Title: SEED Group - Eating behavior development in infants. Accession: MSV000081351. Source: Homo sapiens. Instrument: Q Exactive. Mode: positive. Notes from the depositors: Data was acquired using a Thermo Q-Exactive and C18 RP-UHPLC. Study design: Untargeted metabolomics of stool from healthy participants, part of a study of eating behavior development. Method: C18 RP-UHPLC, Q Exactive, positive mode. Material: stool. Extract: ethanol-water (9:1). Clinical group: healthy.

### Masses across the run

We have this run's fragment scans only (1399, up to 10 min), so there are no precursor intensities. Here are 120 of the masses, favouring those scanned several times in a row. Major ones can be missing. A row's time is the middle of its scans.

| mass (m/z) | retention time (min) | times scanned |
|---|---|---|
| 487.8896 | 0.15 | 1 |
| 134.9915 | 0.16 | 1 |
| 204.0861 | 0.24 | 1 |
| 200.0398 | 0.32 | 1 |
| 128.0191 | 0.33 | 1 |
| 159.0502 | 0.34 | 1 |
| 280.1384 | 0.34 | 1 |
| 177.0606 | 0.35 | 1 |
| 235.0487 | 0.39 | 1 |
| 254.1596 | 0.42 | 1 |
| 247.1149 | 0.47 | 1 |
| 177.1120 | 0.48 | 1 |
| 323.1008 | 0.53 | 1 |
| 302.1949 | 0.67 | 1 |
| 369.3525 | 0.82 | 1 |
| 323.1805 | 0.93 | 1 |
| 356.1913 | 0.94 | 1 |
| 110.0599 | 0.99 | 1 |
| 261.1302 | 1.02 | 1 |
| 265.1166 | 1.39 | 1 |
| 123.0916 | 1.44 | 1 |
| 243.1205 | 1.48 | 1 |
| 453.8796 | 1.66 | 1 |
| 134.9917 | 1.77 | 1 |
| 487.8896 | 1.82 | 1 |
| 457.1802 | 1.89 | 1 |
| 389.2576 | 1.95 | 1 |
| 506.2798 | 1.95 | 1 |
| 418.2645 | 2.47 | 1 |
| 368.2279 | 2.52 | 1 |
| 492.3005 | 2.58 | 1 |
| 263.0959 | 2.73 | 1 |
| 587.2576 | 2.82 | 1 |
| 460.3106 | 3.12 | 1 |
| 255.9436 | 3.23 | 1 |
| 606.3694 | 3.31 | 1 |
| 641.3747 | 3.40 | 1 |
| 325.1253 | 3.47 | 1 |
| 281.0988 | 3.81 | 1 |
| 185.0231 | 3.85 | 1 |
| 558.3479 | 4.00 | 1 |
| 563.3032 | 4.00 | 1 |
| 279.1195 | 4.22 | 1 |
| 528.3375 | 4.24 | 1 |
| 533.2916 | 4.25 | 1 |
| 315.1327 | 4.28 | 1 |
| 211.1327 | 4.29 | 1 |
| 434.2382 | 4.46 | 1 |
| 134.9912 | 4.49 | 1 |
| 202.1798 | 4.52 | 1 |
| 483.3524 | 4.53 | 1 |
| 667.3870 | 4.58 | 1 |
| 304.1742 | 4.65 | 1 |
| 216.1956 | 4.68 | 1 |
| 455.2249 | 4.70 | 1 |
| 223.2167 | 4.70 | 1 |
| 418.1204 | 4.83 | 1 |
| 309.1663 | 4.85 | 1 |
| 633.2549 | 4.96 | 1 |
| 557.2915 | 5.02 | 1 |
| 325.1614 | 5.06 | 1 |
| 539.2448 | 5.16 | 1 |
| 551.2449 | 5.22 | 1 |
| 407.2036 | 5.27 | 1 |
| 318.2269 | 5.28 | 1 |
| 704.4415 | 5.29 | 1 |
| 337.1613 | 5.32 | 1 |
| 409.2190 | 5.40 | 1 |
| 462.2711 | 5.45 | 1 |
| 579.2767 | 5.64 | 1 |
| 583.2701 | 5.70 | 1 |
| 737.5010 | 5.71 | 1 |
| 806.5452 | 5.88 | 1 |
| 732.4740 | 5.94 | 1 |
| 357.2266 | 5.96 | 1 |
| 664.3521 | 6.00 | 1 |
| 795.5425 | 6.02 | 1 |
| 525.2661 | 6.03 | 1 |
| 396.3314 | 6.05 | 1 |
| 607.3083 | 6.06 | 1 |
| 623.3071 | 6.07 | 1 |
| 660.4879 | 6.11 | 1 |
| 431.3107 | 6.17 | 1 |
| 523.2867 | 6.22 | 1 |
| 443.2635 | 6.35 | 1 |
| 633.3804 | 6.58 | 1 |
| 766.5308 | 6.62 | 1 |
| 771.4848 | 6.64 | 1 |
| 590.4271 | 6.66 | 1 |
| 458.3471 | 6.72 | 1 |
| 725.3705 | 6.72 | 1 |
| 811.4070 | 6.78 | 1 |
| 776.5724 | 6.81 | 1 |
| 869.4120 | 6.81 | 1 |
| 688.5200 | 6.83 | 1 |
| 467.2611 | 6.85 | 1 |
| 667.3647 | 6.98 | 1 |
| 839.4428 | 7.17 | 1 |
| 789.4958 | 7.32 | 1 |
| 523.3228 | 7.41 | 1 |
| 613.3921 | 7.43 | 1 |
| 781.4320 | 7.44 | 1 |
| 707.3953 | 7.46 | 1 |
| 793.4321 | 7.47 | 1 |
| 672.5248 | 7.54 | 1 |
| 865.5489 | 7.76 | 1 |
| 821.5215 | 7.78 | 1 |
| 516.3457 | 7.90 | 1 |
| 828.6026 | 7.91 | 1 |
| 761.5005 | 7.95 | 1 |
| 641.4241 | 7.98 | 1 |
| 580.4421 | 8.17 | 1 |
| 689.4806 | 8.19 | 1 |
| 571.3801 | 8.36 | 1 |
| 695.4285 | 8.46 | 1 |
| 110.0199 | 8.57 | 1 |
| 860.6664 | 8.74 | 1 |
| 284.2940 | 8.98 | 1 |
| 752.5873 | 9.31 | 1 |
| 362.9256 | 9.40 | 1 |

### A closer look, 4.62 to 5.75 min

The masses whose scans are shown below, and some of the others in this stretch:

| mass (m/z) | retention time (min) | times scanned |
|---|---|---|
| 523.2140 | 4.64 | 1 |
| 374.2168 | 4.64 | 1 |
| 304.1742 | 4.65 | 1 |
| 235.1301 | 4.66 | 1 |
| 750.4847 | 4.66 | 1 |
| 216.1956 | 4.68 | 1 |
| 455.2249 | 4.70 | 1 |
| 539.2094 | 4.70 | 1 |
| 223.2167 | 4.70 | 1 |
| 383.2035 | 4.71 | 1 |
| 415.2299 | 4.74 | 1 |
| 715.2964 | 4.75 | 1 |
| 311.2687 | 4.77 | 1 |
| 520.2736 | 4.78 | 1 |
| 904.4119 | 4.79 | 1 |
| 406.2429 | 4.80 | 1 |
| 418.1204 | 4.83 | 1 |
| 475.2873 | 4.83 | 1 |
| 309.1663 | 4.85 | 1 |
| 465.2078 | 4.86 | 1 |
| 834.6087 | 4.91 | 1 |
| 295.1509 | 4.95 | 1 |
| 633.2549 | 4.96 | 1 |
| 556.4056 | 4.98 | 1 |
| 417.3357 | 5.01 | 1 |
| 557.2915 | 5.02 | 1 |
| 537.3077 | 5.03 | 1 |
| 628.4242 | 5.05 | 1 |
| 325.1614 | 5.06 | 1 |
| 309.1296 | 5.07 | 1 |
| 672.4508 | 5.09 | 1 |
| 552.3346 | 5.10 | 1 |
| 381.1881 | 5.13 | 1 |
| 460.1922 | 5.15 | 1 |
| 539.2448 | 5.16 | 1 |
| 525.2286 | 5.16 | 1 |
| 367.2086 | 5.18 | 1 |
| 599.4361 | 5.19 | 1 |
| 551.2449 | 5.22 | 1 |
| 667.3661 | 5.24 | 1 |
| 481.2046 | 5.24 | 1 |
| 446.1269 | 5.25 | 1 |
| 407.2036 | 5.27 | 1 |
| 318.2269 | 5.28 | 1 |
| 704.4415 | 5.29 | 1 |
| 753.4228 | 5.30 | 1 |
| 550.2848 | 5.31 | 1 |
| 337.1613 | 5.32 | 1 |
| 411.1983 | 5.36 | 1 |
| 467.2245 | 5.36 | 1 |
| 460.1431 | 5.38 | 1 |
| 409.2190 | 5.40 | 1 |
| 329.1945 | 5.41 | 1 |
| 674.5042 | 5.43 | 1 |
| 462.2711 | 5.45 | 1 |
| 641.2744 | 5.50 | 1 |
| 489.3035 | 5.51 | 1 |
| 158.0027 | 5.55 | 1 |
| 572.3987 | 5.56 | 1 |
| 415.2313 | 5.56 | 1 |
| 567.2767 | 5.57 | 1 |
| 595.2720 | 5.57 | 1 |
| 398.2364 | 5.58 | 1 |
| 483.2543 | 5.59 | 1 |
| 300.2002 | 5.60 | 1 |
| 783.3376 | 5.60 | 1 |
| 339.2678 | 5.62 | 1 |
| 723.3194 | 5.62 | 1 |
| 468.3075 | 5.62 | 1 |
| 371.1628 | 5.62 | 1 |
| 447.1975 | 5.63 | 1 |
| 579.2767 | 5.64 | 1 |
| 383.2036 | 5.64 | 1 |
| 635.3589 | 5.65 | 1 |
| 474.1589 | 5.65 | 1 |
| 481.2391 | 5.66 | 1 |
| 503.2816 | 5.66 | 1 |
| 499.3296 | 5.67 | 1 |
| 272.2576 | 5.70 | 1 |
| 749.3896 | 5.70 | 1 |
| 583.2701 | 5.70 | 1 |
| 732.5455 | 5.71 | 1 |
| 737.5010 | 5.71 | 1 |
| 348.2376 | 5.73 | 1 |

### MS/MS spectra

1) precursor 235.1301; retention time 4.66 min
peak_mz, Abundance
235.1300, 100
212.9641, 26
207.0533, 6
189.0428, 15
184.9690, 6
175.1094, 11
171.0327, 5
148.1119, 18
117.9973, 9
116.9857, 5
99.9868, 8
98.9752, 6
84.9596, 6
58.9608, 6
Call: Ion formula probably C12H20NaO3+.

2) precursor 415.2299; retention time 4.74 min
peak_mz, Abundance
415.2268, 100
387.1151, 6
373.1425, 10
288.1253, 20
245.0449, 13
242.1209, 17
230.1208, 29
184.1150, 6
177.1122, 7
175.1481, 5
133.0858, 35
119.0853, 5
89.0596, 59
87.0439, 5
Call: Fragments with one fitting formula: 119.0853 C9H11+, 89.0596 C4H9O2+, 87.0439 C4H7O2+. Often a marker: 89.0596 (polyethylene glycol unit); isomers are possible.

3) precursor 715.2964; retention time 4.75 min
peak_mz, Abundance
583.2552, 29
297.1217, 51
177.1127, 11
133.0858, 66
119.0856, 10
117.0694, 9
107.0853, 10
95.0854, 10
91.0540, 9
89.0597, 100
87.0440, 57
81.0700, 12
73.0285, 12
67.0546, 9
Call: Likely formula C38H42N4O10 ([M+H]+, ion C38H43N4O10+). Estimated probability 0.80. Class: Tetrapyrroles and derivatives. This scan alone may not settle the call.
Assigned peaks:
- 583.2552 C33H35N4O6+
- 297.1217 C14H19NO6+•
- 119.0856 C9H11+
- 117.0694 C9H9+
- 107.0853 C8H11+
- 95.0854 C7H11+
- 91.0540 C7H7+
- 87.0440 C4H7O2+
- 81.0700 C6H9+
- 73.0285 C3H5O2+
- 67.0546 C5H7+

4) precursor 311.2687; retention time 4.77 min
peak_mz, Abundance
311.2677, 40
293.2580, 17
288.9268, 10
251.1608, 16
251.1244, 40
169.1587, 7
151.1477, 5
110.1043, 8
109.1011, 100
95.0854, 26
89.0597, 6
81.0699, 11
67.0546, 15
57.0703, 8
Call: Ion formula probably C18H35N2O2+. Estimated probability 0.81.
Assigned peaks:
- 311.2677 precursor
- 293.2580 C18H33N2O+
- 169.1587 C11H21O+
- 151.1477 C11H19+
- 109.1011 C8H13+
- 95.0854 C7H11+
- 81.0699 C6H9+
- 67.0546 C5H7+
- 57.0703 C4H9+

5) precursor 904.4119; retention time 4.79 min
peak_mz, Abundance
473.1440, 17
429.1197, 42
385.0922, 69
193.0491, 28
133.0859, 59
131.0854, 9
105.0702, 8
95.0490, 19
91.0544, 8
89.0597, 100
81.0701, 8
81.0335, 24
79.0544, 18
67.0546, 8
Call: Ion formula probably C42H66NO20+. Estimated probability 0.68.
Assigned peaks:
- 473.1440 C24H25O10+
- 429.1197 C25H19NO6+•
- 385.0922 C20H17O8+
- 193.0491 C10H9O4+
- 131.0854 C10H11+
- 105.0702 C8H9+
- 95.0490 C6H7O+
- 91.0544 C7H7+
- 89.0597 C4H9O2+
- 81.0701 C6H9+
- 81.0335 C5H5O+
- 79.0544 C6H7+
- 67.0546 C5H7+

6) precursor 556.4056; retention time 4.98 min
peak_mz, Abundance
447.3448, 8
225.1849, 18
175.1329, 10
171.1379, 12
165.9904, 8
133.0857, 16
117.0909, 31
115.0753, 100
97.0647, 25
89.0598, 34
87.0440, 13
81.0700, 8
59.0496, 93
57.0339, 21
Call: Likely formula C27H54O10 ([M+NH4]+, ion C27H58NO10+). Estimated probability 0.89. Class: Organooxygen compounds.
Chance of each structure for C27H54O10 [M+NH4]+:
- CC(O)COC(C)COC(C)COC(C)COC(C)COC(C)COC(C)COC(C)COCC1CO1 (in silico), p=0.11
- CC(CO)OCC(C)OCC(C)OCC(C)OCC(C)OCC(C)OCC(C)OCC(C)OCC1CO1 (in silico), p=0.03
- none of these, p=0.86
Assigned peaks:
- 225.1849 C14H25O2+
- 175.1329 C9H19O3+
- 171.1379 C10H19O2+
- 117.0909 C6H13O2+
- 115.0753 C6H11O2+
- 97.0647 C6H9O+
- 89.0598 C4H9O2+
- 87.0440 C4H7O2+
- 81.0700 C6H9+
- 59.0496 C3H7O+
- 57.0339 C3H5O+

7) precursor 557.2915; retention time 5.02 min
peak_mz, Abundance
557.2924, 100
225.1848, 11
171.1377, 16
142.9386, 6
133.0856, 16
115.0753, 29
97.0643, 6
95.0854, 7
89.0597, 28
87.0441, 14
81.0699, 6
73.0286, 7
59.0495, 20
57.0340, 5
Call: Ion formula probably C26H46NaO11+. Another ion of the same compound would help confirm this. Estimated probability 0.58.
Assigned peaks:
- 557.2924 precursor
- 225.1848 C14H25O2+
- 171.1377 C10H19O2+
- 115.0753 C6H11O2+
- 97.0643 C6H9O+
- 95.0854 C7H11+
- 89.0597 C4H9O2+
- 87.0441 C4H7O2+
- 81.0699 C6H9+
- 73.0286 C3H5O2+
- 59.0495 C3H7O+
- 57.0340 C3H5O+

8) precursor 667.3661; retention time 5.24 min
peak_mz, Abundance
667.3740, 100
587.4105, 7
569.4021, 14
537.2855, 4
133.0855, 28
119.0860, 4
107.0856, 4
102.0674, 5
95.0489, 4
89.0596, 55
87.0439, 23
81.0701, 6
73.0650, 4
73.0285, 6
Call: Neutral losses: SO3 to 587.4105. Fragments with one fitting formula: 119.0860 C9H11+, 107.0856 C8H11+, 95.0489 C6H7O+, 89.0596 C4H9O2+, 87.0439 C4H7O2+, 81.0701 C6H9+, 73.0650 C4H9O+, 73.0285 C3H5O2+. Often a marker: 89.0596 (polyethylene glycol unit); isomers are possible.

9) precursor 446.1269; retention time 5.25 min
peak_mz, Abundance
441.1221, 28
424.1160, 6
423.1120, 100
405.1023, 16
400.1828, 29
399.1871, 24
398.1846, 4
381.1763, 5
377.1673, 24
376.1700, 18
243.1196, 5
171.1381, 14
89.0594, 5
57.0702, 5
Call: Fragments with one fitting formula: 171.1381 C10H19O2+, 89.0594 C4H9O2+.

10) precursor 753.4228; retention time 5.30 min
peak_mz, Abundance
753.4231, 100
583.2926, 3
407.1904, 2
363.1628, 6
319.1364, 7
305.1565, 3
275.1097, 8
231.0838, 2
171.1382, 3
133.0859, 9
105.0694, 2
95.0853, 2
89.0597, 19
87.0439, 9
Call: Likely formula C34H66O16 ([M+Na]+, ion C34H66NaO16+). Estimated probability 0.79.
Chance of each structure for C34H66O16 [M+Na]+:
- CCCCCCCC(=O)OCCOCCOCCOCCOCCOCCOCCOCCOCCOCCOCCOCCOCC(=O)O, p=0.41
- CCCCC(CC)C(=O)OCCOCCOCCOCCOCCOCCOCCOCCOCCOCCOCCOCCOCC(=O)O, p=0.09
- none of these, p=0.50
Assigned peaks:
- 753.4231 precursor
- 583.2926 C24H48NaO14+
- 407.1904 C18H31O10+
- 363.1628 C14H28NaO9+
- 319.1364 C12H24NaO8+
- 305.1565 C12H26NaO7+
- 275.1097 C10H20NaO7+
- 231.0838 C8H16NaO6+
- 171.1382 C10H19O2+
- 105.0694 C8H9+
- 95.0853 C7H11+
- 89.0597 C4H9O2+
- 87.0439 C4H7O2+

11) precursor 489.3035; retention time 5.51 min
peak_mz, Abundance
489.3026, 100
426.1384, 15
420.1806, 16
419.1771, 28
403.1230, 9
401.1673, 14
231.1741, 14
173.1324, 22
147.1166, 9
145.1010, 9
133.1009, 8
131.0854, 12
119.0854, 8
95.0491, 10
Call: Fragments with one fitting formula: 173.1324 C13H17+, 147.1166 C11H15+, 145.1010 C11H13+, 131.0854 C10H11+, 119.0854 C9H11+, 95.0491 C6H7O+.

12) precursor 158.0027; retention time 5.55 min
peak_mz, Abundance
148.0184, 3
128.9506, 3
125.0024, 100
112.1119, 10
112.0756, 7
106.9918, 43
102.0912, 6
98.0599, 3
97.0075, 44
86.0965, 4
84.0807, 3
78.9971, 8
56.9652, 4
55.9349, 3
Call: No annotation.

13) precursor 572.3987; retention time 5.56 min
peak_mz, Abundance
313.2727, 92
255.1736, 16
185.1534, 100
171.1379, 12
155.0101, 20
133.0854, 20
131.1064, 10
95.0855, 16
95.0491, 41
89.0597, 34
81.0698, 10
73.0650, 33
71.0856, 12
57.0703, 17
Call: Tentatively CCCCCCCCC(=O)OCCOCCOCCOCCOCCOCCOCCOCCOCCO (C27H54O11, [M+NH4]+). Estimated probability 0.59. Class: Fatty Acyls.
Chance of each structure for C27H54O11 [M+NH4]+:
- CCCCCCCCC(=O)OCCOCCOCCOCCOCCOCCOCCOCCOCCO, p=0.59
- none of these, p=0.41
Assigned peaks:
- 313.2727 C19H37O3+
- 255.1736 C18H23O+
- 185.1534 C11H21O2+
- 171.1379 C10H19O2+
- 131.1064 C7H15O2+
- 95.0855 C7H11+
- 95.0491 C6H7O+
- 89.0597 C4H9O2+
- 81.0698 C6H9+
- 73.0650 C4H9O+
- 71.0856 C5H11+
- 57.0703 C4H9+

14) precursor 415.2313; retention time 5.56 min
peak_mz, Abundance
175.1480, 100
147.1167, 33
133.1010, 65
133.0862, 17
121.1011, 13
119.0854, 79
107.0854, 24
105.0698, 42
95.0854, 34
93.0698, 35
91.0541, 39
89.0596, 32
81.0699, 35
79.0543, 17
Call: Likely formula C21H34O8 ([M+H]+, ion C21H35O8+). Estimated probability 0.86.
Chance of each structure for C21H34O8 [M+H]+:
- CC(=O)OC(C)C=CC1=C(C)CC(OC2OC(CO)C(O)C(O)C2O)CC1(C)C (in silico), p=0.11
- none of these, p=0.89
Assigned peaks:
- 175.1480 C13H19+
- 147.1167 C11H15+
- 121.1011 C9H13+
- 119.0854 C9H11+
- 107.0854 C8H11+
- 105.0698 C8H9+
- 95.0854 C7H11+
- 93.0698 C7H9+
- 91.0541 C7H7+
- 89.0596 C4H9O2+
- 81.0699 C6H9+
- 79.0543 C6H7+

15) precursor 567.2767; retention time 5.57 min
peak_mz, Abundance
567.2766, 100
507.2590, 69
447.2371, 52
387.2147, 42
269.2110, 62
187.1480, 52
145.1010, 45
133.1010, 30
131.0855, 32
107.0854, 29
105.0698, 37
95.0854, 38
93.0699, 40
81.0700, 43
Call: Likely formula C27H44O11 ([M+Na]+, ion C27H44NaO11+). Another ion of the same compound would help confirm this. Estimated probability 0.80.
Assigned peaks:
- 567.2766 precursor
- 507.2590 C27H39O9+
- 447.2371 C25H35O7+
- 387.2147 C21H32NaO5+
- 269.2110 C16H29O3+
- 187.1480 C14H19+
- 145.1010 C11H13+
- 131.0855 C10H11+
- 107.0854 C8H11+
- 105.0698 C8H9+
- 95.0854 C7H11+
- 93.0699 C7H9+
- 81.0700 C6H9+

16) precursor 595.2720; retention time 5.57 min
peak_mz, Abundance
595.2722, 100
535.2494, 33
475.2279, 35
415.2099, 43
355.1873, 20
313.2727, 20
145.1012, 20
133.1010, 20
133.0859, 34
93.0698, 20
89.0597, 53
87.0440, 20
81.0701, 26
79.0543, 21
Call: Ion formula probably C28H44NaO12+. Another ion of the same compound would help confirm this. Estimated probability 0.77.
Assigned peaks:
- 595.2722 precursor
- 535.2494 C26H40NaO10+
- 475.2279 C24H36NaO8+
- 415.2099 C22H32NaO6+
- 355.1873 C20H28NaO4+
- 313.2727 C19H37O3+
- 145.1012 C11H13+
- 93.0698 C7H9+
- 89.0597 C4H9O2+
- 87.0440 C4H7O2+
- 81.0701 C6H9+
- 79.0543 C6H7+

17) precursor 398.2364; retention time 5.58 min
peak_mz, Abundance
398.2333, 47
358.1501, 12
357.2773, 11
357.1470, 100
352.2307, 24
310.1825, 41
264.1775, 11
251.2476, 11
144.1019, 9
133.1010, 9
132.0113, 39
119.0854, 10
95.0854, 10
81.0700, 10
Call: Ion formula probably C21H36NO4S+.

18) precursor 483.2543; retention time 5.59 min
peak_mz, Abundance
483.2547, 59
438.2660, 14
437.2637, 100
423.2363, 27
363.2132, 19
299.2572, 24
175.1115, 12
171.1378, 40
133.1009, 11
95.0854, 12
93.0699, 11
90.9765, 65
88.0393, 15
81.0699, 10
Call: Fragments with one fitting formula: 171.1378 C10H19O2+, 95.0854 C7H11+, 93.0699 C7H9+, 88.0393 C3H6NO2+, 81.0699 C6H9+.

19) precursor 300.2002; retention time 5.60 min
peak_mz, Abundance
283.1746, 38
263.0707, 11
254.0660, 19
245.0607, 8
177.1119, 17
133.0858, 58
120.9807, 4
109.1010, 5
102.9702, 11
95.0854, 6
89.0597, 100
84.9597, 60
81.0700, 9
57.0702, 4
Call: [M+NH4]+ of C12H26O7, probably Hexaethylene glycol, OCCOCCOCCOCCOCCOCCO. This scan alone may not settle the call. Estimated probability 0.74.
Chance of each structure for C12H26O7 [M+NH4]+:
- Hexaethylene glycol, OCCOCCOCCOCCOCCOCCO, p=0.74
- none of these, p=0.26
Assigned peaks:
- 283.1746 C12H27O7+
- 109.1010 C8H13+
- 95.0854 C7H11+
- 89.0597 C4H9O2+ (*CCOCCO)
- 81.0700 C6H9+
- 57.0702 C4H9+

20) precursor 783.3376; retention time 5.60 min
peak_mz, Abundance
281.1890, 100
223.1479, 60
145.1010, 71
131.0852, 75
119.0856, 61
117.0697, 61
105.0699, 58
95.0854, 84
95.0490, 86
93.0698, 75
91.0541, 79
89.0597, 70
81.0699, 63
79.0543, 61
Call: Fragments with one fitting formula: 145.1010 C11H13+, 131.0852 C10H11+, 119.0856 C9H11+, 117.0697 C9H9+, 105.0699 C8H9+, 95.0854 C7H11+, 95.0490 C6H7O+, 93.0698 C7H9+, 91.0541 C7H7+, 89.0597 C4H9O2+, 81.0699 C6H9+, 79.0543 C6H7+. Often a marker: 91.0541 (benzyl or tropylium), 89.0597 (polyethylene glycol unit); isomers are possible.

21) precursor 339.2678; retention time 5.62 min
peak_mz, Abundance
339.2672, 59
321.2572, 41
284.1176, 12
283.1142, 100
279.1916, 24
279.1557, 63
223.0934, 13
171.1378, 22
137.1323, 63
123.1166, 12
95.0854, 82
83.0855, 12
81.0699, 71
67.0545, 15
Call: Ion formula probably C24H35O+. This scan alone may not settle the call. Estimated probability 0.82.
Assigned peaks:
- 339.2672 precursor
- 321.2572 C24H33+
- 137.1323 C10H17+
- 123.1166 C9H15+
- 95.0854 C7H11+
- 83.0855 C6H11+
- 81.0699 C6H9+
- 67.0545 C5H7+

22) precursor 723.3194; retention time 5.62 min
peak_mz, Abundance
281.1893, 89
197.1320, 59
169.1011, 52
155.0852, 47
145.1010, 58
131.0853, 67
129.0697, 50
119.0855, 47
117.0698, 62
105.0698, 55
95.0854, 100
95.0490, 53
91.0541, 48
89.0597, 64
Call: Likely formula C34H52O15 ([M+Na]+, ion C34H52NaO15+). Another ion of the same compound would help confirm this. Estimated probability 0.74.
Assigned peaks:
- 281.1893 C20H25O+
- 197.1320 C15H17+
- 169.1011 C13H13+
- 155.0852 C12H11+
- 145.1010 C11H13+
- 131.0853 C10H11+
- 129.0697 C10H9+
- 119.0855 C9H11+
- 117.0698 C9H9+
- 105.0698 C8H9+
- 95.0854 C7H11+
- 95.0490 C6H7O+
- 91.0541 C7H7+
- 89.0597 C4H9O2+

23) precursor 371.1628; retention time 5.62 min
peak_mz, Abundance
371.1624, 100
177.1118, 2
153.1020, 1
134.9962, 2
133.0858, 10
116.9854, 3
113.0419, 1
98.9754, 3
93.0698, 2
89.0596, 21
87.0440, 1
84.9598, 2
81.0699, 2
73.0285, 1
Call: Fragments with one fitting formula: 153.1020 C8H13N2O+, 93.0698 C7H9+, 89.0596 C4H9O2+, 87.0440 C4H7O2+, 81.0699 C6H9+, 73.0285 C3H5O2+. Often a marker: 89.0596 (polyethylene glycol unit); isomers are possible.

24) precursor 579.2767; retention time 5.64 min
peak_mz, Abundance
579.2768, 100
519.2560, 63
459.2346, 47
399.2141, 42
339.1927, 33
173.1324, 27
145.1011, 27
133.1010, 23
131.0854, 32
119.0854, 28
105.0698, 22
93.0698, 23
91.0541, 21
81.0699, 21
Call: Ion formula probably C28H44NaO11+. Estimated probability 0.59.
Assigned peaks:
- 579.2768 precursor
- 519.2560 C26H40NaO9+
- 459.2346 C24H36NaO7+
- 399.2141 C22H32NaO5+
- 339.1927 C20H28NaO3+
- 173.1324 C13H17+
- 145.1011 C11H13+
- 131.0854 C10H11+
- 119.0854 C9H11+
- 105.0698 C8H9+
- 93.0698 C7H9+
- 91.0541 C7H7+
- 81.0699 C6H9+

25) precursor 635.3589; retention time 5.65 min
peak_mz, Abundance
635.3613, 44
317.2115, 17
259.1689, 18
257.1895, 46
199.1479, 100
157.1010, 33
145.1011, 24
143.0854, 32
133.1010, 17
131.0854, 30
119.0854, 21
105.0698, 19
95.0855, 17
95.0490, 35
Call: Likely formula C29H56O13 ([M+Na]+, ion C29H56NaO13+). Another ion of the same compound would help confirm this. Estimated probability 0.75.
Assigned peaks:
- 635.3613 precursor
- 317.2115 C20H29O3+
- 259.1689 C17H23O2+
- 257.1895 C18H25O+
- 199.1479 C15H19+
- 157.1010 C12H13+
- 145.1011 C11H13+
- 143.0854 C11H11+
- 131.0854 C10H11+
- 119.0854 C9H11+
- 105.0698 C8H9+
- 95.0855 C7H11+
- 95.0490 C6H7O+

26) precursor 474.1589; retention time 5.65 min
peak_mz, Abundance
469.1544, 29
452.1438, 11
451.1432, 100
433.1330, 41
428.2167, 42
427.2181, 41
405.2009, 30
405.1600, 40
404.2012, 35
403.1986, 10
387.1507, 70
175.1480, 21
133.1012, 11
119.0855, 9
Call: Fragments with one fitting formula: 119.0855 C9H11+.

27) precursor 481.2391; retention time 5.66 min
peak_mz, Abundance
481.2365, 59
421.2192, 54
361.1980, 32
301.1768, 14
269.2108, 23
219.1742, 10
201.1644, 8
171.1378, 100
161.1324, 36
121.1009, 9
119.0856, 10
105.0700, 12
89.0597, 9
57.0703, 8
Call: Neutral losses: C2H4O2 to 421.2192, C6H12O6 to 301.1768. Fragments with one fitting formula: 171.1378 C10H19O2+, 161.1324 C12H17+, 121.1009 C9H13+, 119.0856 C9H11+, 105.0700 C8H9+, 89.0597 C4H9O2+, 57.0703 C4H9+. Tentative formulas, best first: C20H37N2O11+, score 0.38; C23H38NaO9+, score 0.21.

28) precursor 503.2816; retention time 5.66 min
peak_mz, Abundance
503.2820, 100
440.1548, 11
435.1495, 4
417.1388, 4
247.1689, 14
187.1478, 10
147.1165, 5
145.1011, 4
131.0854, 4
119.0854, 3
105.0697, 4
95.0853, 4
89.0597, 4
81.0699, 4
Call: Likely formula C23H44O10 ([M+Na]+, ion C23H44NaO10+). Another ion of the same compound would help confirm this. Estimated probability 0.82.
Assigned peaks:
- 503.2820 precursor
- 247.1689 C16H23O2+
- 187.1478 C14H19+
- 147.1165 C11H15+
- 145.1011 C11H13+
- 131.0854 C10H11+
- 119.0854 C9H11+
- 105.0697 C8H9+
- 95.0853 C7H11+
- 89.0597 C4H9O2+
- 81.0699 C6H9+

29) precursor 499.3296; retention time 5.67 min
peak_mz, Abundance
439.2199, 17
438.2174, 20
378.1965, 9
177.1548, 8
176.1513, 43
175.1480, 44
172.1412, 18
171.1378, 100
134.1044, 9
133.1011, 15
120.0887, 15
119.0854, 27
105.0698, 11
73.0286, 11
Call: Ion formula probably C23H48NO10+. What was isolated is the M+1 isotope of that ion. Estimated probability 0.73.

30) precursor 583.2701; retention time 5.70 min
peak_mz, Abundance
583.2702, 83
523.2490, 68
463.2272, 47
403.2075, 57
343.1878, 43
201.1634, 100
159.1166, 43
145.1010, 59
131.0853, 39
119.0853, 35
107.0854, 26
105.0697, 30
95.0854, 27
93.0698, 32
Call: Likely formula C27H44O12 ([M+Na]+, ion C27H44NaO12+). Another ion of the same compound would help confirm this. Estimated probability 0.71.
Assigned peaks:
- 583.2702 precursor
- 523.2490 C25H40NaO10+
- 403.2075 C21H32NaO6+
- 343.1878 C19H28NaO4+
- 201.1634 C15H21+
- 159.1166 C12H15+
- 145.1010 C11H13+
- 131.0853 C10H11+
- 119.0853 C9H11+
- 107.0854 C8H11+
- 105.0697 C8H9+
- 95.0854 C7H11+
- 93.0698 C7H9+

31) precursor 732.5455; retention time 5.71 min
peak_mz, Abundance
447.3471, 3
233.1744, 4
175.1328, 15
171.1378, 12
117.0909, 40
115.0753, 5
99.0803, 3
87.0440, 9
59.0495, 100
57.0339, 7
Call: Best structure, with high confidence: PPG (12), CC(O)COC(C)COC(C)COC(C)COC(C)COC(C)COC(C)COC(C)COC(C)COC(C)COC(C)COC(C)CO (C36H74O13, [M+NH4]+). Estimated probability 0.94. Class: Organooxygen compounds.
Chance of each structure for C36H74O13 [M+NH4]+:
- PPG (12), CC(O)COC(C)COC(C)COC(C)COC(C)COC(C)COC(C)COC(C)COC(C)COC(C)COC(C)COC(C)CO, p=0.94
- none of these, p=0.06
Assigned peaks:
- 233.1744 C12H25O4+
- 175.1328 C9H19O3+
- 171.1378 C10H19O2+
- 117.0909 C6H13O2+
- 115.0753 C6H11O2+
- 87.0440 C4H7O2+
- 59.0495 C3H7O+
- 57.0339 C3H5O+

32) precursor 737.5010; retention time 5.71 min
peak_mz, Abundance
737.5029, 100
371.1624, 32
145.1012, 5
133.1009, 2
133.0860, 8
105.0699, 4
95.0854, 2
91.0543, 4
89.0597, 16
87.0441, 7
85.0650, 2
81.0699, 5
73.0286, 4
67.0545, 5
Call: Appears at about the same time as scan 31, and the two masses fit one molecule, C36H74O13, as [M+NH4]+ there and [M+Na]+ here. That would make the ion C36H74NaO13+.
Assigned peaks:
- 737.5029 precursor
- 145.1012 C11H13+
- 105.0699 C8H9+
- 95.0854 C7H11+
- 91.0543 C7H7+
- 89.0597 C4H9O2+
- 87.0441 C4H7O2+
- 85.0650 C5H9O+
- 81.0699 C6H9+
- 73.0286 C3H5O2+
- 67.0545 C5H7+

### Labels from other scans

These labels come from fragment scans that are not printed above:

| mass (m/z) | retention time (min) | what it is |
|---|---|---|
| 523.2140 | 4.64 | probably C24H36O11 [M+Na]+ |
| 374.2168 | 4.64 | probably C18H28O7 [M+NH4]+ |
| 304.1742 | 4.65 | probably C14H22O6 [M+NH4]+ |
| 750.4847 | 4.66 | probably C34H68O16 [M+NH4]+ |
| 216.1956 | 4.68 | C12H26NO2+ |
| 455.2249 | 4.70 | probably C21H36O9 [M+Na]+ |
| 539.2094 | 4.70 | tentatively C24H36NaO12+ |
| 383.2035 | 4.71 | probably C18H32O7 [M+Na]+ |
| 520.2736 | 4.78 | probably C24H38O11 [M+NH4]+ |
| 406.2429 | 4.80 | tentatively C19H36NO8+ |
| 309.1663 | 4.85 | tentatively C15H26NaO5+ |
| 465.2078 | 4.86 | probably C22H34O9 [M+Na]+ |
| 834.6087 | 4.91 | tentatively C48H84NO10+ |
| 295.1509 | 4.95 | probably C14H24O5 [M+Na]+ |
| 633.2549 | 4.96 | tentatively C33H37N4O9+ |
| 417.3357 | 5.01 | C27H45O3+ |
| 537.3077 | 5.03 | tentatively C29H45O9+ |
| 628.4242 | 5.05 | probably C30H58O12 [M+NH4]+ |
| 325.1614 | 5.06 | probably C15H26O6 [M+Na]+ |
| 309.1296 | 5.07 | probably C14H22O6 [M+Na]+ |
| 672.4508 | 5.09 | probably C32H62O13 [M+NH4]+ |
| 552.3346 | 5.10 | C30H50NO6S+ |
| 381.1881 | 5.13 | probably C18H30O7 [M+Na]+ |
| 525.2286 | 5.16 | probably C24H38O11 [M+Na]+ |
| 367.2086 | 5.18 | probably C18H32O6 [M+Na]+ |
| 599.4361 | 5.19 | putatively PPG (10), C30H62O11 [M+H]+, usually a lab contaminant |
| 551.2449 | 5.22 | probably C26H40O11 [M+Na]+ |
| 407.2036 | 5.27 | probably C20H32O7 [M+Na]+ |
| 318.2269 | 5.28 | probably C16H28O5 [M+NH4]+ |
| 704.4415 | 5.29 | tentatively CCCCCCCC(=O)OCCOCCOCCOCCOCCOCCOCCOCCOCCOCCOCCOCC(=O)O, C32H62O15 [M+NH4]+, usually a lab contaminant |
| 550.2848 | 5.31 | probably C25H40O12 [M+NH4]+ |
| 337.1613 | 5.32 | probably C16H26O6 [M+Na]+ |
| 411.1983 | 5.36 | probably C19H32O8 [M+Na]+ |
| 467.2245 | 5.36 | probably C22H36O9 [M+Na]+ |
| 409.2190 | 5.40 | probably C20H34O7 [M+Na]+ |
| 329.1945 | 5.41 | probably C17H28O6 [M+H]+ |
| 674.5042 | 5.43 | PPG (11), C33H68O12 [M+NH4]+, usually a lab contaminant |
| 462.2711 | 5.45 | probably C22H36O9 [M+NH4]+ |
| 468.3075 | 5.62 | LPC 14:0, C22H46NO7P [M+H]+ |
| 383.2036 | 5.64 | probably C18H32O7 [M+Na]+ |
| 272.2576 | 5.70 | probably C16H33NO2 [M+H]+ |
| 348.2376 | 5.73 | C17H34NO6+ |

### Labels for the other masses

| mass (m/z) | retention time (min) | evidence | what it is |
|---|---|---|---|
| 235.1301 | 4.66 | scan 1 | tentatively C12H20NaO3+ |
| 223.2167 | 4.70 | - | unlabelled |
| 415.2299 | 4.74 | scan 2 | unlabelled |
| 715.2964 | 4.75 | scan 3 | probably C38H42N4O10 [M+H]+ |
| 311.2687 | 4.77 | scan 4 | tentatively C18H35N2O2+ |
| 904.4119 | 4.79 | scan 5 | tentatively C42H66NO20+ |
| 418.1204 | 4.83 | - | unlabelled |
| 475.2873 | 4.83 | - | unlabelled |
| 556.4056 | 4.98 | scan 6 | probably C27H54O10 [M+NH4]+ |
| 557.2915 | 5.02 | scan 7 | tentatively C26H46NaO11+ |
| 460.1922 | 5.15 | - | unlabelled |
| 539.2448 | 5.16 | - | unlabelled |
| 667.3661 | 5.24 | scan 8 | unlabelled |
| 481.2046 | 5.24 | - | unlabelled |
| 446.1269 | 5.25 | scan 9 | unlabelled |
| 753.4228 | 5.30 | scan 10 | probably C34H66O16 [M+Na]+ |
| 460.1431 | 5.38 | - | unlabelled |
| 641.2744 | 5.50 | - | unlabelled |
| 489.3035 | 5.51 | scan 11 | unlabelled |
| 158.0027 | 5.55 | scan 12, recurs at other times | unlabelled (perhaps background, or a peak's tail) |
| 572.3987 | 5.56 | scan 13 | tentatively CCCCCCCCC(=O)OCCOCCOCCOCCOCCOCCOCCOCCOCCO, C27H54O11 [M+NH4]+, usually a lab contaminant |
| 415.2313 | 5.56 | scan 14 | probably C21H34O8 [M+H]+ |
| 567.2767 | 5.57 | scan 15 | probably C27H44O11 [M+Na]+ |
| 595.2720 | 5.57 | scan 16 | tentatively C28H44NaO12+ |
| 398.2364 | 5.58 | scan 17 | tentatively C21H36NO4S+ |
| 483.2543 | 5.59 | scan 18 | unlabelled |
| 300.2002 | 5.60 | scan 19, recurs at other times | likely Hexaethylene glycol, C12H26O7 [M+NH4]+, usually a lab contaminant (perhaps background, or a peak's tail) |
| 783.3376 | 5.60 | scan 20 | unlabelled |
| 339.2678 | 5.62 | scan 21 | tentatively C24H35O+ |
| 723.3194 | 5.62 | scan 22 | probably C34H52O15 [M+Na]+ |
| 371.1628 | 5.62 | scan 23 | unlabelled |
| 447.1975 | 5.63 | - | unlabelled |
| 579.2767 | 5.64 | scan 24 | tentatively C28H44NaO11+ |
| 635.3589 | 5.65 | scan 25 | probably C29H56O13 [M+Na]+ |
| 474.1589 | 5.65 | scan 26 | unlabelled |
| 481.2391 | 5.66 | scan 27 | unlabelled |
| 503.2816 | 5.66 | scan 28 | probably C23H44O10 [M+Na]+ |
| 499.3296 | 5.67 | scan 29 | perhaps an isotope peak of C23H48NO10+ |
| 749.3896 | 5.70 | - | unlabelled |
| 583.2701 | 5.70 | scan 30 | probably C27H44O12 [M+Na]+ |
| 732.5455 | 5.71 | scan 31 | PPG (12), C36H74O13 [M+NH4]+, usually a lab contaminant |
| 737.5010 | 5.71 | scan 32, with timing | probably [M+Na]+ of the molecule that gives 732.5455 (PPG (12)), usually a lab contaminant |

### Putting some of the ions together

- At 5.71 min, 2 masses probably come from one molecule, PPG (12) (C36H74O13), usually a lab contaminant: 732.5455 [M+NH4]+ and 737.5010 [M+Na]+.